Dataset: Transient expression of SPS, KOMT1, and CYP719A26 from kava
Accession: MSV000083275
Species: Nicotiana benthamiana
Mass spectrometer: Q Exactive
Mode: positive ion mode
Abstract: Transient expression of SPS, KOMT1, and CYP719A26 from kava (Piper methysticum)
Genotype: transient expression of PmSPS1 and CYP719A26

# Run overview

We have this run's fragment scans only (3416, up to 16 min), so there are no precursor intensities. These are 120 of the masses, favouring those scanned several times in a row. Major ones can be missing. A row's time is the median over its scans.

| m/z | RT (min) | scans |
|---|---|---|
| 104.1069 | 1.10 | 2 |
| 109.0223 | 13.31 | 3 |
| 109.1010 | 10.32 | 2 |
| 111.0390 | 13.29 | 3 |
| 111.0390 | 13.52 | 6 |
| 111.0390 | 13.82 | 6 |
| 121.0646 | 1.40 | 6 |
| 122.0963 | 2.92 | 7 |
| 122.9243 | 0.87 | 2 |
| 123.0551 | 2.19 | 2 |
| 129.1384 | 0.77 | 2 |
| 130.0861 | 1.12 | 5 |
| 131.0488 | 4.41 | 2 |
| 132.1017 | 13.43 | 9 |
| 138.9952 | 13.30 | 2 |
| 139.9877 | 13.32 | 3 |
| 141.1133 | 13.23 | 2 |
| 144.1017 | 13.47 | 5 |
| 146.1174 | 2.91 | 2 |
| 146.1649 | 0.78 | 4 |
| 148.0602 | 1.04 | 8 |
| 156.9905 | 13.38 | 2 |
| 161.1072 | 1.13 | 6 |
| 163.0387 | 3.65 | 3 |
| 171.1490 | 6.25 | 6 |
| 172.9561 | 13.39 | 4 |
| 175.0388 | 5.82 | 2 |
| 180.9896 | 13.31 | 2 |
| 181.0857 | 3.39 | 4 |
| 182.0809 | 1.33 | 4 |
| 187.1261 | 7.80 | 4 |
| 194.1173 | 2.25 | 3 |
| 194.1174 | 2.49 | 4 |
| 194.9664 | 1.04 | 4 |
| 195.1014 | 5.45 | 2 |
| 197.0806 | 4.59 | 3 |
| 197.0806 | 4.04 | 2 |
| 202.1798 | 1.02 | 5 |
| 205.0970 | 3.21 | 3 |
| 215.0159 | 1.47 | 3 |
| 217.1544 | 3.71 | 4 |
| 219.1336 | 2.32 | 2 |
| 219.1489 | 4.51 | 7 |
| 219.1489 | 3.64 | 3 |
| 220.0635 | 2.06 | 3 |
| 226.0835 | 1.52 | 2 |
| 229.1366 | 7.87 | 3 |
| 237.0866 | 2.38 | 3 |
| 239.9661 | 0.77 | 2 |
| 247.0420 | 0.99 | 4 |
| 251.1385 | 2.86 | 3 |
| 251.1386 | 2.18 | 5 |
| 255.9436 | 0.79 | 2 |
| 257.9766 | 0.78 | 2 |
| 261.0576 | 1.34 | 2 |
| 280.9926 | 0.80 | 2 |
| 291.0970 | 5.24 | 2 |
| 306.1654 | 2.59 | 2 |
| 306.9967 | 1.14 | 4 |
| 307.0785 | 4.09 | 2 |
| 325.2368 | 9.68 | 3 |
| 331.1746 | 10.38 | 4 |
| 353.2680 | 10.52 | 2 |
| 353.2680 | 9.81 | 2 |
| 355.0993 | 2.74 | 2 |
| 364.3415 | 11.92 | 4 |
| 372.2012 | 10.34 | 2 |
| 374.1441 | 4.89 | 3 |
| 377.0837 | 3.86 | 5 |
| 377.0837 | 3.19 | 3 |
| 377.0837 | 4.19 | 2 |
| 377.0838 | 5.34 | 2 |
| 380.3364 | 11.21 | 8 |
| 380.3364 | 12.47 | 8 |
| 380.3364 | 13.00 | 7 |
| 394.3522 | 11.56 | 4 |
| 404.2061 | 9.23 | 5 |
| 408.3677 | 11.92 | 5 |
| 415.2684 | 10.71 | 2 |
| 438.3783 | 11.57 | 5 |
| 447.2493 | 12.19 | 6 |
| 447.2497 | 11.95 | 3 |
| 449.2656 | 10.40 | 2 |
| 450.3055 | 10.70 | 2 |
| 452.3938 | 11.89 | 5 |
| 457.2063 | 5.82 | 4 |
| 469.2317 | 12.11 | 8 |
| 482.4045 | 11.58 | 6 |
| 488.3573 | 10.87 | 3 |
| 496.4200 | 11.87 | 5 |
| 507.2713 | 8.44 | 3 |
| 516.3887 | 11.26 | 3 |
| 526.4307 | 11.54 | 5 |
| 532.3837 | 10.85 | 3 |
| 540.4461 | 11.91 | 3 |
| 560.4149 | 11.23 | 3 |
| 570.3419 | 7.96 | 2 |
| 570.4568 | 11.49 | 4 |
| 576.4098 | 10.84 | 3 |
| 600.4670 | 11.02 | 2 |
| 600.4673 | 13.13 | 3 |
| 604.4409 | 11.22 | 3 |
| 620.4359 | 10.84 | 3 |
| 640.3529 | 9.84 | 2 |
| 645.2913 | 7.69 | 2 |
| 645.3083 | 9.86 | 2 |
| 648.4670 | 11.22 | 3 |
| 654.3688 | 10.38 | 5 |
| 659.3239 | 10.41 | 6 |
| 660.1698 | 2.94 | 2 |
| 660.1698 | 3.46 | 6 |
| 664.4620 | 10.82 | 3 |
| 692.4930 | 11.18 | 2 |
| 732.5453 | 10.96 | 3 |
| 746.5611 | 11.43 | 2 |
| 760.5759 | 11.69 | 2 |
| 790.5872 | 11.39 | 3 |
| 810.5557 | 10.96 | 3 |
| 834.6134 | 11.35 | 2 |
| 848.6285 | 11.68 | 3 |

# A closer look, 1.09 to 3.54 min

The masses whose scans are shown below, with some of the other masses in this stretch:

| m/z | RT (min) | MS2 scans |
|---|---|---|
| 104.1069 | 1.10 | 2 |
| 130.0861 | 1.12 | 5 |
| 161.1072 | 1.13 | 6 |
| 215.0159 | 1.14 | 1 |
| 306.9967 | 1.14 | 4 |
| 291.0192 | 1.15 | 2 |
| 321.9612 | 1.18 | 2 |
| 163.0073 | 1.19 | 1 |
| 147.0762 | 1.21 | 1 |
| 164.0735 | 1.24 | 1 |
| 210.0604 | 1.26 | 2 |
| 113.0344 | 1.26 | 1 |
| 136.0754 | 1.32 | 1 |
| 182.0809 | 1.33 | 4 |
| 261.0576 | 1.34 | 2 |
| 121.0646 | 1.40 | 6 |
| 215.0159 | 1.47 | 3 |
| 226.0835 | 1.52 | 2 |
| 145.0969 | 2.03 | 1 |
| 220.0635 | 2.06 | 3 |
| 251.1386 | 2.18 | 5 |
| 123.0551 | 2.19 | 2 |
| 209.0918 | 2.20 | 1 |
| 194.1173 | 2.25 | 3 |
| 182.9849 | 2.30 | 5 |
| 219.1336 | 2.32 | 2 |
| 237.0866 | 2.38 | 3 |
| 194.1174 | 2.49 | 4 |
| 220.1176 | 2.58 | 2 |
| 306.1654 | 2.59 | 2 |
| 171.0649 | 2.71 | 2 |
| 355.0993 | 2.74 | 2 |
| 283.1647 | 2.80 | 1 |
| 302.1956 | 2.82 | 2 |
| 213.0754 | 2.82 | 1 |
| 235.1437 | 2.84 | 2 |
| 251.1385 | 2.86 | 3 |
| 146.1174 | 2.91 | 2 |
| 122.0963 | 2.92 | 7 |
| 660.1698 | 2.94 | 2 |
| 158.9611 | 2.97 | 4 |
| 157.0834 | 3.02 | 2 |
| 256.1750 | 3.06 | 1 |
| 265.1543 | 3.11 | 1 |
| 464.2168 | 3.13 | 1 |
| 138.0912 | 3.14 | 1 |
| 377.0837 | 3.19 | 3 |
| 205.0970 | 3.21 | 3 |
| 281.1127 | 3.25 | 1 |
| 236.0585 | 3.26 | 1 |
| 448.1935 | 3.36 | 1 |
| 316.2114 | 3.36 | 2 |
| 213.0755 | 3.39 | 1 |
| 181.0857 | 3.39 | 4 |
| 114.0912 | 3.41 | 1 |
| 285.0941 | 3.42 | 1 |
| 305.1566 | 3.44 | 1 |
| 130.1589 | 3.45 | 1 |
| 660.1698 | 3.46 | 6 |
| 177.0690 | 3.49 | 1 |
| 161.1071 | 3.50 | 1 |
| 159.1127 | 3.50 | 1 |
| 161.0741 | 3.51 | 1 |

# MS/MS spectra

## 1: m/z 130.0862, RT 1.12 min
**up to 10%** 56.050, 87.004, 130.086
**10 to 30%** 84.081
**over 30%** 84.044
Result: Tentatively Pipecolic acid, O=C(O)C1CCCCN1 (C6H11NO2, [M+H]+). Likely class: Carboxylic acids and derivatives.
Ranked candidates for C6H11NO2 [M+H]+:
  Pipecolic acid, O=C(O)C1CCCCN1: 0.68
  something else: 0.32
Annotated peaks:
  84.044 C4H6NO+ (C2H6O lost)
  84.081 C5H10N+ (CH2O2 lost)
  130.086 C6H12NO2+ (precursor)

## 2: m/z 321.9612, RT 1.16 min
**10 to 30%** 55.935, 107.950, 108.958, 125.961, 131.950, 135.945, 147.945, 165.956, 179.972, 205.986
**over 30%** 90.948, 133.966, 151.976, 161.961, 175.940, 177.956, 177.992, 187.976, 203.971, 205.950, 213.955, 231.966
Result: Reads as inorganic or metal-containing ion.

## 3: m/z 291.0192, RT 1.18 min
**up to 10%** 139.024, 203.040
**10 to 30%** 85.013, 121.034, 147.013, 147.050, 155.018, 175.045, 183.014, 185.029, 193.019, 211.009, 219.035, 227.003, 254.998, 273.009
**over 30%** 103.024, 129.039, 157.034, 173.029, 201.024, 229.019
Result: Neutral losses: H2O to 273.009, 2 H2O to 254.998, CH2O2 + H2O to 227.003.

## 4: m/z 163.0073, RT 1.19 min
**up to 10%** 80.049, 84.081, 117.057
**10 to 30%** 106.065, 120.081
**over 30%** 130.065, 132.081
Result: No confident match or formula.

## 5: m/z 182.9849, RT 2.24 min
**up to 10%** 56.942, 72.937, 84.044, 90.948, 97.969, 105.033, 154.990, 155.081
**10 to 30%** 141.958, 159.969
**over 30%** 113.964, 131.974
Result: Reads as inorganic or metal-containing ion.

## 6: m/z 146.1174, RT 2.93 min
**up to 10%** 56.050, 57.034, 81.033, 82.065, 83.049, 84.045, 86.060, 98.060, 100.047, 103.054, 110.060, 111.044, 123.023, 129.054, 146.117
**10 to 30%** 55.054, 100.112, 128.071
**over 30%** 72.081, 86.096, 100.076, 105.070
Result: The ion is C7H16NO2+. Likely class: Carboxylic acids and derivatives.
Annotated peaks:
  55.054 C4H7+ (C3H9NO2 lost)
  72.081 C4H10N+ (C3H6O2 lost)
  82.065 C5H8N+
  83.049 C5H7O+
  86.096 C5H12N+ (C2H4O2 lost)
  100.076 C5H10NO+ (C2H6O lost)
  100.112 C6H14N+ (CH2O2 lost)
  146.117 C7H16NO2+ (precursor)

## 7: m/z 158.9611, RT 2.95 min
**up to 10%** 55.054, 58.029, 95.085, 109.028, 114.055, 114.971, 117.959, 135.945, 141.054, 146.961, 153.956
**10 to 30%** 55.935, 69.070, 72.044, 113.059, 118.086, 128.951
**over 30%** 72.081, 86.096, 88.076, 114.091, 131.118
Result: Reads as inorganic or metal-containing ion. This scan alone may not settle the call.

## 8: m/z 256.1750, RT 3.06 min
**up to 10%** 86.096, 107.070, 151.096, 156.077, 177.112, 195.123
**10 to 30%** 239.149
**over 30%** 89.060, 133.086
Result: C10H22O6, seen as [M+NH4]+; assigned to pentaethylene glycol, OCCOCCOCCOCCOCCO. Likely class: Organooxygen compounds.
Ranked candidates for C10H22O6 [M+NH4]+:
  pentaethylene glycol, OCCOCCOCCOCCOCCO: 0.91
  something else: 0.09
Annotated peaks:
  89.060 C4H9O2+ (piece *CCOCCO)
  133.086 C6H13O3+ (piece *CCOCCOCCO)
  151.096 C6H15O4+ (piece *OCCOCCOCCO)
  177.112 C8H17O4+ (piece *CCOCCOCCOCCO)
  239.149 C10H23O6+ (NH3 lost)

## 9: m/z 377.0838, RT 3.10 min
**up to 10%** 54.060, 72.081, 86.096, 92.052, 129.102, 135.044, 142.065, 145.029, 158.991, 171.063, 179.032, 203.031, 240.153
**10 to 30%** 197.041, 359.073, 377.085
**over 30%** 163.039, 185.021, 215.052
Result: Putatively Chlorogenic Acid (C16H18O9, [M+Na]+): O=C(C=Cc1ccc(O)c(O)c1)OC1CC(O)(C(=O)O)CC(O)C1O Isomers are not excluded.
Annotated peaks:
  163.039 C9H7O3+ caffeoyl acylium
  185.021 C9H6NaO3+ (C7H12O6 lost)
  197.041 C7H10NaO5+ (C9H8O4 lost)
  215.052 C7H12NaO6+ (C9H6O3 lost)
  359.073 C16H16NaO8+ (H2O lost)
  377.085 C16H18NaO9+ (precursor)

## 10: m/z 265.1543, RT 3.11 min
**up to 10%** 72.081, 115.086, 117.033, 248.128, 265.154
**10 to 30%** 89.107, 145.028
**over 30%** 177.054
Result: Level 2: Feruloylputrescine | C14H20N2O3 | [M+H]+ | COc1cc(C=CC(=O)NCCCCN)ccc1O. Class: Phenylpropanoids and polyketides / Cinnamic acids and derivatives.
Annotated peaks:
  72.081 C4H10N+ (piece *CCCCN)
  89.107 C4H13N2+ (piece *NCCCCN)
  115.086 C5H11N2O+ (piece *C(=O)NCCCCN)
  117.033 C8H5O+ (C6H16N2O2 lost)
  145.028 C9H5O2+
  177.054 C10H9O3+ feruloyl acylium
  248.128 C14H18NO3+ (NH3 lost)
  265.154 C14H21N2O3+ (precursor)

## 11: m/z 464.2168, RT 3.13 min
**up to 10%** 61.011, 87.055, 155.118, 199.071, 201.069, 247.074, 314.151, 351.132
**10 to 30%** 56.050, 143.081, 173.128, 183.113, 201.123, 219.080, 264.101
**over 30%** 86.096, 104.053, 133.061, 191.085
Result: Likely formula C18H33N5O7S ([M+H]+, ion C18H34N5O7S+). Likely class: Polypeptides.
Ranked candidates for C18H33N5O7S [M+H]+:
  CCC(C)C(N)C(=O)NC(CO)C(=O)NC(CCSC)C(=O)NC(CC(N)=O)C(=O)O (in silico): 0.13
  something else: 0.87
Annotated peaks:
  56.050 C3H6N+
  86.096 C5H12N+
  87.055 C3H7N2O+
  104.053 C4H10NS+
  133.061 C4H9N2O3+
  143.081 C6H11N2O2+
  173.128 C8H17N2O2+
  183.113 C9H15N2O2+
  201.123 C9H17N2O3+
  264.101 C9H18N3O4S+

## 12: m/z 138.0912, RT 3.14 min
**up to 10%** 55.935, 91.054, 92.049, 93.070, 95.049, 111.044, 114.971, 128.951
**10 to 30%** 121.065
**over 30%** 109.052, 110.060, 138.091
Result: Formula only (level 4): C8H11NO, [M+H]+.
Annotated peaks:
  92.049 C6H6N+ (C2H6O lost)
  93.070 C7H9+ (CH3NO lost)
  109.052 C6H7NO+•
  110.060 C6H8NO+ (C2H4 lost)
  121.065 C8H9O+ (NH3 lost)
  138.091 C8H12NO+ (precursor)

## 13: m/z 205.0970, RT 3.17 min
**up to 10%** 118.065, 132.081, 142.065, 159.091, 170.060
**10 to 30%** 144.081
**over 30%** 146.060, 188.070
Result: Tryptophan, C11H12N2O2, [M+H]+, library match (level 2). SMILES NC(Cc1c[nH]c2ccccc12)C(=O)O Ambiguous: O=C(O)CNCc1c[nH]c2ccccc12 fits too.
Annotated peaks:
  118.065 C8H8N+ (C3H5NO2 lost)
  132.081 C9H10N+ (C2H3NO2 lost)
  142.065 C10H8N+ (CH5NO2 lost)
  144.081 C10H10N+ (CH3NO2 lost)
  146.060 C9H8NO+ (C2H5NO lost)
  159.091 C10H11N2+ (CH2O2 lost)
  170.060 C11H8NO+ (H2O + NH3 lost)
  188.070 C11H10NO2+ (NH3 lost)

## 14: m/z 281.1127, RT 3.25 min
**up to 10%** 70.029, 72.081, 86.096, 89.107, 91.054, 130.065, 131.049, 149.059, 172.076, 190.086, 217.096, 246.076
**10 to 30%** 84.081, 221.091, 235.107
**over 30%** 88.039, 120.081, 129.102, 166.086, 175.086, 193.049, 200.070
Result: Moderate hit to Asp-Phe, NC(CC(=O)O)C(=O)NC(Cc1ccccc1)C(=O)O; C13H16N2O5 as [M+H]+. The formula is firmer than the structure.
Annotated peaks:
  70.029 C3H4NO+
  88.039 C3H6NO2+ (C10H11NO3 lost)
  91.054 C7H7+ (C6H10N2O5 lost)
  120.081 C8H10N+ (C5H7NO5 lost)
  130.065 C9H8N+ (C4H9NO5 lost)
  131.049 C9H7O+ (C4H10N2O4 lost)
  149.059 C9H9O2+ (C4H8N2O3 lost)
  166.086 C9H12NO2+ (C4H5NO3 lost)
  172.076 C11H10NO+ (C2H7NO4 lost)
  175.086 C10H11N2O+ (C3H6O4 lost)
  190.086 C11H12NO2+ (C2H5NO3 lost)
  200.070 C12H10NO2+
  217.096 C12H13N2O2+ (CH2O2 + H2O lost)
  221.091 C11H13N2O3+ (C2H4O2 lost)
  235.107 C12H15N2O3+ (CH2O2 lost)
  246.076 C13H12NO4+ (H2O + NH3 lost)

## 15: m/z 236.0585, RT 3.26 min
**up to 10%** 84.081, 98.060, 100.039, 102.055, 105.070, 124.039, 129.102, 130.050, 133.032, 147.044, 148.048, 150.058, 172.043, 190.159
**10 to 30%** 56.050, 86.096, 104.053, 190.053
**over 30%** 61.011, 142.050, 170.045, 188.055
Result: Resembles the [M+H]+ spectrum of N-formyl-l-methionine (CSCCC(NC=O)C(=O)O, m/z 178.0532); the precursor differs by +C2H2O2. 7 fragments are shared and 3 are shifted. Likely C8H13NO5S, observed as [M+H]+. The link is tentative.
Annotated peaks:
  56.050 C3H6N+ (C5H8O5S lost)
  61.011 C2H5S+ (C6H9NO5 lost)
  84.081 C5H10N+ (C3H4O5S lost)
  100.039 C4H6NO2+ (C4H8O3S lost)
  102.055 C4H8NO2+ (C4H6O3S lost)
  104.053 C4H10NS+ (C4H4O5 lost)
  130.050 C5H8NO3+ (C3H6O2S lost)
  133.032 C5H9O2S+ (C3H5NO3 lost)
  142.050 C6H8NO3+ (C2H6O2S lost)
  188.055 C7H10NO5+ (CH4S lost)

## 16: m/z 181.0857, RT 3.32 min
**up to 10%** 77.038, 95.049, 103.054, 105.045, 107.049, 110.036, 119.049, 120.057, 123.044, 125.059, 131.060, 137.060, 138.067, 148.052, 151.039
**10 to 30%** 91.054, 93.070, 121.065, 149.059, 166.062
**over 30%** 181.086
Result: The ion is C10H13O3+.
Ranked candidates for C10H14O4 [M+H-H2O]+:
  1-(4-hydroxy-3,5-dimethoxyphenyl)ethanol, COc1cc(C(C)O)cc(OC)c1O: 0.18
  4-(2-hydroxyethyl)-2,6-dimethoxyphenol, COc1cc(CCO)cc(OC)c1O: 0.04
  something else: 0.78
Annotated peaks:
  91.054 C7H7+ (C3H6O3 lost)
  93.070 C7H9+ (C3H4O3 lost)
  95.049 C6H7O+ (C4H6O2 lost)
  103.054 C8H7+ (C2H6O3 lost)
  119.049 C8H7O+ (C2H6O2 lost)
  121.065 C8H9O+ (C2H4O2 lost)
  125.059 C7H9O2+ (C3H4O lost)
  149.059 C9H9O2+ (CH4O lost)
  151.039 C8H7O3+ (C2H6 lost)
  166.062 C9H10O3+•
  181.086 C10H13O3+ (precursor)

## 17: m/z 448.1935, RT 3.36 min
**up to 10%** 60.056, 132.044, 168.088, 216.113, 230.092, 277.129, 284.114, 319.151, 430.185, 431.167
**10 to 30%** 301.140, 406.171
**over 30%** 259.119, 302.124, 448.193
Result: Tentatively NC1=NC2NCC(CNc3ccc(C(=O)NC(CCC(=O)O)C(=O)O)cc3)NC2C(=O)N1 (C19H25N7O6, [M+H]+). Likely class: Carboxylic acids and derivatives.
Ranked candidates for C19H25N7O6 [M+H]+:
  NC1=NC2NCC(CNc3ccc(C(=O)NC(CCC(=O)O)C(=O)O)cc3)NC2C(=O)N1: 0.60
  something else: 0.40
Annotated peaks:
  259.119 C13H15N4O2+ (C6H11N3O4 lost)
  284.114 C14H14N5O2+ (C5H12N2O4 lost)
  301.140 C14H17N6O2+ (C5H9NO4 lost)
  302.124 C14H16N5O3+ (C5H10N2O3 lost)
  319.151 C14H19N6O3+ (C5H7NO3 lost)
  406.171 C18H24N5O6+ (CH2N2 lost)
  448.193 C19H26N7O6+ (precursor)

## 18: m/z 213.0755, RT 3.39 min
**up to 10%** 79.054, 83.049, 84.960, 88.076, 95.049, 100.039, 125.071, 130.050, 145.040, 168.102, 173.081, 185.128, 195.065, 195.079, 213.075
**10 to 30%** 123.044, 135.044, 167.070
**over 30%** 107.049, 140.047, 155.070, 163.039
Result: [M+H]+ of C10H12O5; a weak lead is Danielone, COc1cc(C(=O)CO)cc(OC)c1O or something close to it. Likely class: Organooxygen compounds.
Ranked candidates for C10H12O5 [M+H]+:
  Danielone, COc1cc(C(=O)CO)cc(OC)c1O: 0.44
  something else: 0.56
Annotated peaks:
  95.049 C6H7O+ (C4H6O4 lost)
  107.049 C7H7O+ (C3H6O4 lost)
  123.044 C7H7O2+ (C3H6O3 lost)
  135.044 C8H7O2+ (C2H6O3 lost)
  140.047 C7H8O3+•
  155.070 C8H11O3+ (C2H2O2 lost)
  163.039 C9H7O3+
  167.070 C9H11O3+ (CH2O2 lost)
  195.065 C10H11O4+ (H2O lost)
  213.075 C10H13O5+ (precursor)

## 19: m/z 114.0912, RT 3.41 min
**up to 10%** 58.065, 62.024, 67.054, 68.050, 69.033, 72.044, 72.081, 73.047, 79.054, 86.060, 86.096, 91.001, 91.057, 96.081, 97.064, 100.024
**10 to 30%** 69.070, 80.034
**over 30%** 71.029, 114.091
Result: The ion is C6H12NO+.

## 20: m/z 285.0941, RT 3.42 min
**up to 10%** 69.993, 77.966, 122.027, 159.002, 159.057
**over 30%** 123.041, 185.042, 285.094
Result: Tentative composition C11H18NaO7+.
Annotated peaks:
  123.041 C5H8NaO2+ (C6H10O5 lost)
  185.042 C6H10NaO5+ (C5H8O2 lost)
  285.094 C11H18NaO7+ (precursor)

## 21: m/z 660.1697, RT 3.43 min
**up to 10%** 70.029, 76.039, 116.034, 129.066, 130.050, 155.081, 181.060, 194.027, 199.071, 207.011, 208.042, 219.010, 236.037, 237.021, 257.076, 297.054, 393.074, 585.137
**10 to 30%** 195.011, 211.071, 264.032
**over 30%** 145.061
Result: The ion is C26H34N3O15S+. Likely class: Carboxylic acids and derivatives.
Annotated peaks:
  70.029 C3H4NO+
  145.061 C5H9N2O3+
  195.011 C9H7O3S+
  199.071 C8H11N2O4+
  211.071 C9H11N2O4+
  236.037 C11H10NO3S+
  264.032 C12H10NO4S+

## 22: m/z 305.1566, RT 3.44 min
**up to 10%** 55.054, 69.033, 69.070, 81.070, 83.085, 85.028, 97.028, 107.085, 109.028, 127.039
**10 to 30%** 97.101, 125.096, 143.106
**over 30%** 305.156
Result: Likely formula C12H26O7 ([M+Na]+, ion C12H26NaO7+). This ion alone may not settle the call.
Annotated peaks:
  55.054 C4H7+
  69.033 C4H5O+
  83.085 C6H11+
  97.028 C5H5O2+
  97.101 C7H13+
  107.085 C8H11+
  125.096 C8H13O+
  127.039 C6H7O3+
  143.106 C8H15O2+
  305.156 C12H26NaO7+ (precursor)

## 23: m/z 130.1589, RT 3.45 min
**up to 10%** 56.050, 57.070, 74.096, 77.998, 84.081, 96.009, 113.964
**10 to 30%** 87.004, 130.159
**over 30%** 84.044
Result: The ion is C8H20N+. Some main peaks are unassigned, so the spectrum may be mixed.

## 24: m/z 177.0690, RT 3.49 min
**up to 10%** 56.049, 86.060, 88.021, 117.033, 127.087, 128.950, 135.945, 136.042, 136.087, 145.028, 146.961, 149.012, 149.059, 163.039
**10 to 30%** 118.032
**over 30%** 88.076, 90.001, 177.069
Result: Likely formula C6H12N2O2S ([M+H]+, ion C6H13N2O2S+).
Annotated peaks:
  86.060 C4H8NO+ (C2H5NOS lost)
  88.076 C4H10NO+ (C2H3NOS lost)
  90.001 C2H4NOS+ (C4H9NO lost)
  118.032 C4H8NOS+ (C2H5NO lost)
  127.087 C6H11N2O+ (H2OS lost)
  136.042 C4H10NO2S+ (C2H3N lost)
  177.069 C6H13N2O2S+ (precursor)

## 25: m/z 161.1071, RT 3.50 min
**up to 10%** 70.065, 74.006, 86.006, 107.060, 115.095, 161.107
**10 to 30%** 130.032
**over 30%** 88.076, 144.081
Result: Likely formula C10H12N2 ([M+H]+, ion C10H13N2+).
Ranked candidates for C10H12N2 [M+H]+:
  Anatabine, C1=CCC(c2cccnc2)NC1: 0.49
  Tryptamine, NCCc1c[nH]c2ccccc12: 0.04
  something else: 0.47
Annotated peaks:
  144.081 C10H10N+ (NH3 lost)
  161.107 C10H13N2+ (precursor)

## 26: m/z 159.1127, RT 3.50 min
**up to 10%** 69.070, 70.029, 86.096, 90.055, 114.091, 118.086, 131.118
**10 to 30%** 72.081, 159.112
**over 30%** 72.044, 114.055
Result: Tentatively N,N-dimethylmorpholine-4-carboxamide, CN(C)C(=O)N1CCOCC1 (C7H14N2O2, [M+H]+). Likely class: Oxazinanes.
Ranked candidates for C7H14N2O2 [M+H]+:
  N,N-dimethylmorpholine-4-carboxamide, CN(C)C(=O)N1CCOCC1: 0.61
  something else: 0.39
Annotated peaks:
  70.029 C3H4NO+ (C4H11NO lost)
  72.044 C3H6NO+ (C4H9NO lost)
  72.081 C4H10N+ (C3H5NO2 lost)
  86.096 C5H12N+ (C2H3NO2 lost)
  114.055 C5H8NO2+ (C2H7N lost)
  114.091 C6H12NO+ (CH3NO lost)
  131.118 C6H15N2O+ (CO lost)
  159.112 C7H15N2O2+ (precursor)

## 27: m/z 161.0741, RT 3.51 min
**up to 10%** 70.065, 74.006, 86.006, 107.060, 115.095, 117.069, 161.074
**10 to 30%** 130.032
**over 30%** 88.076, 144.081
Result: The ion is C6H13N2OS+. Some main peaks are unassigned, so the spectrum may be mixed.

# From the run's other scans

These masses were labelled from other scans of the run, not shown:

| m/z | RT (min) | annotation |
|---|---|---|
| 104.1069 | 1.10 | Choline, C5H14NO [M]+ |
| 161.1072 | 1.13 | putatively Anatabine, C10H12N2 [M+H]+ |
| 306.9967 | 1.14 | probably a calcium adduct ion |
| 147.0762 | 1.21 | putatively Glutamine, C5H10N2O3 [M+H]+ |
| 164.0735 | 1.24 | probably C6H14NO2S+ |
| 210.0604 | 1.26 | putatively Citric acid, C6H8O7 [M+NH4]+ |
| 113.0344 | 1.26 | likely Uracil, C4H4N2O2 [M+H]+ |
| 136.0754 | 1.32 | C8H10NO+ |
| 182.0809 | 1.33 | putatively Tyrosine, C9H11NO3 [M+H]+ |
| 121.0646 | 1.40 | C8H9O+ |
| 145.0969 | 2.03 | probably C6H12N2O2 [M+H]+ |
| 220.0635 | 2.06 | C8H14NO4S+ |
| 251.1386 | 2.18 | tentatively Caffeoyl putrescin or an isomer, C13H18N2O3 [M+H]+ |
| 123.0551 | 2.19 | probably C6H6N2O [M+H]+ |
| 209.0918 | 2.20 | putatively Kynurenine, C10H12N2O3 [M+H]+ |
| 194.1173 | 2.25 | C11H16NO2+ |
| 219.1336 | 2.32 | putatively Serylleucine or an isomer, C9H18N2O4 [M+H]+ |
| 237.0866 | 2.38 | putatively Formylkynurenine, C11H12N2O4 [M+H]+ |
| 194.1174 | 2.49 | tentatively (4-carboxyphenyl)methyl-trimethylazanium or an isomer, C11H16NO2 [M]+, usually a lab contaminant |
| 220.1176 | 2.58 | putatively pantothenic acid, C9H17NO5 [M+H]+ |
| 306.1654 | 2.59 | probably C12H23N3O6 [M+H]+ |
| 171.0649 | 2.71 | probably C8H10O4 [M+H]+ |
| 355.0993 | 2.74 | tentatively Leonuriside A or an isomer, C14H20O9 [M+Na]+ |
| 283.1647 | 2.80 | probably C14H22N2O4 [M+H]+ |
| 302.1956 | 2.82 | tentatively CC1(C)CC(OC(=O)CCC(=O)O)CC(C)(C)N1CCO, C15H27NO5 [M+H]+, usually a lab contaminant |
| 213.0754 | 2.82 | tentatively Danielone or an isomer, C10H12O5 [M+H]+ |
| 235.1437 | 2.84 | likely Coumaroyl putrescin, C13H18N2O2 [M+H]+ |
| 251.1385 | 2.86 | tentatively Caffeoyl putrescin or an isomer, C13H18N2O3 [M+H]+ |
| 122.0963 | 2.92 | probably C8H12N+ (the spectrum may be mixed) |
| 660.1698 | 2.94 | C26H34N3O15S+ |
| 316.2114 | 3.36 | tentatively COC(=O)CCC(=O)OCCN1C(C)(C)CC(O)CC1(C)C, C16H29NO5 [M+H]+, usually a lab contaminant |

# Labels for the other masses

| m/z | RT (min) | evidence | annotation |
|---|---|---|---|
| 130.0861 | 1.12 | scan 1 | tentatively Pipecolic acid, C6H11NO2 [M+H]+ |
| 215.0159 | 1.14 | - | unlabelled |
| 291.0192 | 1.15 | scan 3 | unlabelled |
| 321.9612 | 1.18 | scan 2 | probably an inorganic or metal-containing ion |
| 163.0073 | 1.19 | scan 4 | unlabelled |
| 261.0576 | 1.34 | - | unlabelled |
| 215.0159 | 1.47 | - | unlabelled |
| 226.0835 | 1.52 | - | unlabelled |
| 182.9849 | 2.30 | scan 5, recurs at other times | probably an inorganic or metal-containing ion (perhaps background, or a peak's tail) |
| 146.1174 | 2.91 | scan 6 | C7H16NO2+ |
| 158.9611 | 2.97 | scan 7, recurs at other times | probably an inorganic or metal-containing ion (perhaps background, or a peak's tail) |
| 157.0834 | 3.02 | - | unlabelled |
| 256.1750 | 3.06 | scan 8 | pentaethylene glycol, C10H22O6 [M+NH4]+, usually a lab contaminant |
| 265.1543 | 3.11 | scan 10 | putatively Feruloylputrescine, C14H20N2O3 [M+H]+ |
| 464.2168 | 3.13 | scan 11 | probably C18H33N5O7S [M+H]+ |
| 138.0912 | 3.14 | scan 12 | probably C8H11NO [M+H]+ |
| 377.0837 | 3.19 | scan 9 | putatively Chlorogenic Acid, C16H18O9 [M+Na]+ |
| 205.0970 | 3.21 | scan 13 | putatively Tryptophan or an isomer, C11H12N2O2 [M+H]+ |
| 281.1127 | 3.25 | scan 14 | tentatively Asp-Phe or an isomer, C13H16N2O5 [M+H]+ |
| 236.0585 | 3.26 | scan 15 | probably C8H13NO5S [M+H]+ |
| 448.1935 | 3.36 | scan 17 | tentatively NC1=NC2NCC(CNc3ccc(C(=O)NC(CCC(=O)O)C(=O)O)cc3)NC2C(=O)N1, C19H25N7O6 [M+H]+ |
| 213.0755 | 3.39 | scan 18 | tentatively Danielone or an isomer, C10H12O5 [M+H]+ |
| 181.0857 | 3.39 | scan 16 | C10H13O3+ |
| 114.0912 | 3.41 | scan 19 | probably C6H12NO+ |
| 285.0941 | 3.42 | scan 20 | tentatively C11H18NaO7+ |
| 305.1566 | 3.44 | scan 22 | probably C12H26O7 [M+Na]+ |
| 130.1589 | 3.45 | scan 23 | probably C8H20N+ (the spectrum may be mixed) |
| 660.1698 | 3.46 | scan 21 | C26H34N3O15S+ |
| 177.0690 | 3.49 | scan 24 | probably C6H12N2O2S [M+H]+ |
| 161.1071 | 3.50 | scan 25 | probably C10H12N2 [M+H]+ |
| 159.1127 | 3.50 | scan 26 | tentatively N,N-dimethylmorpholine-4-carboxamide, C7H14N2O2 [M+H]+ |
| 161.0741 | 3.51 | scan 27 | probably C6H13N2OS+ (the spectrum may be mixed) |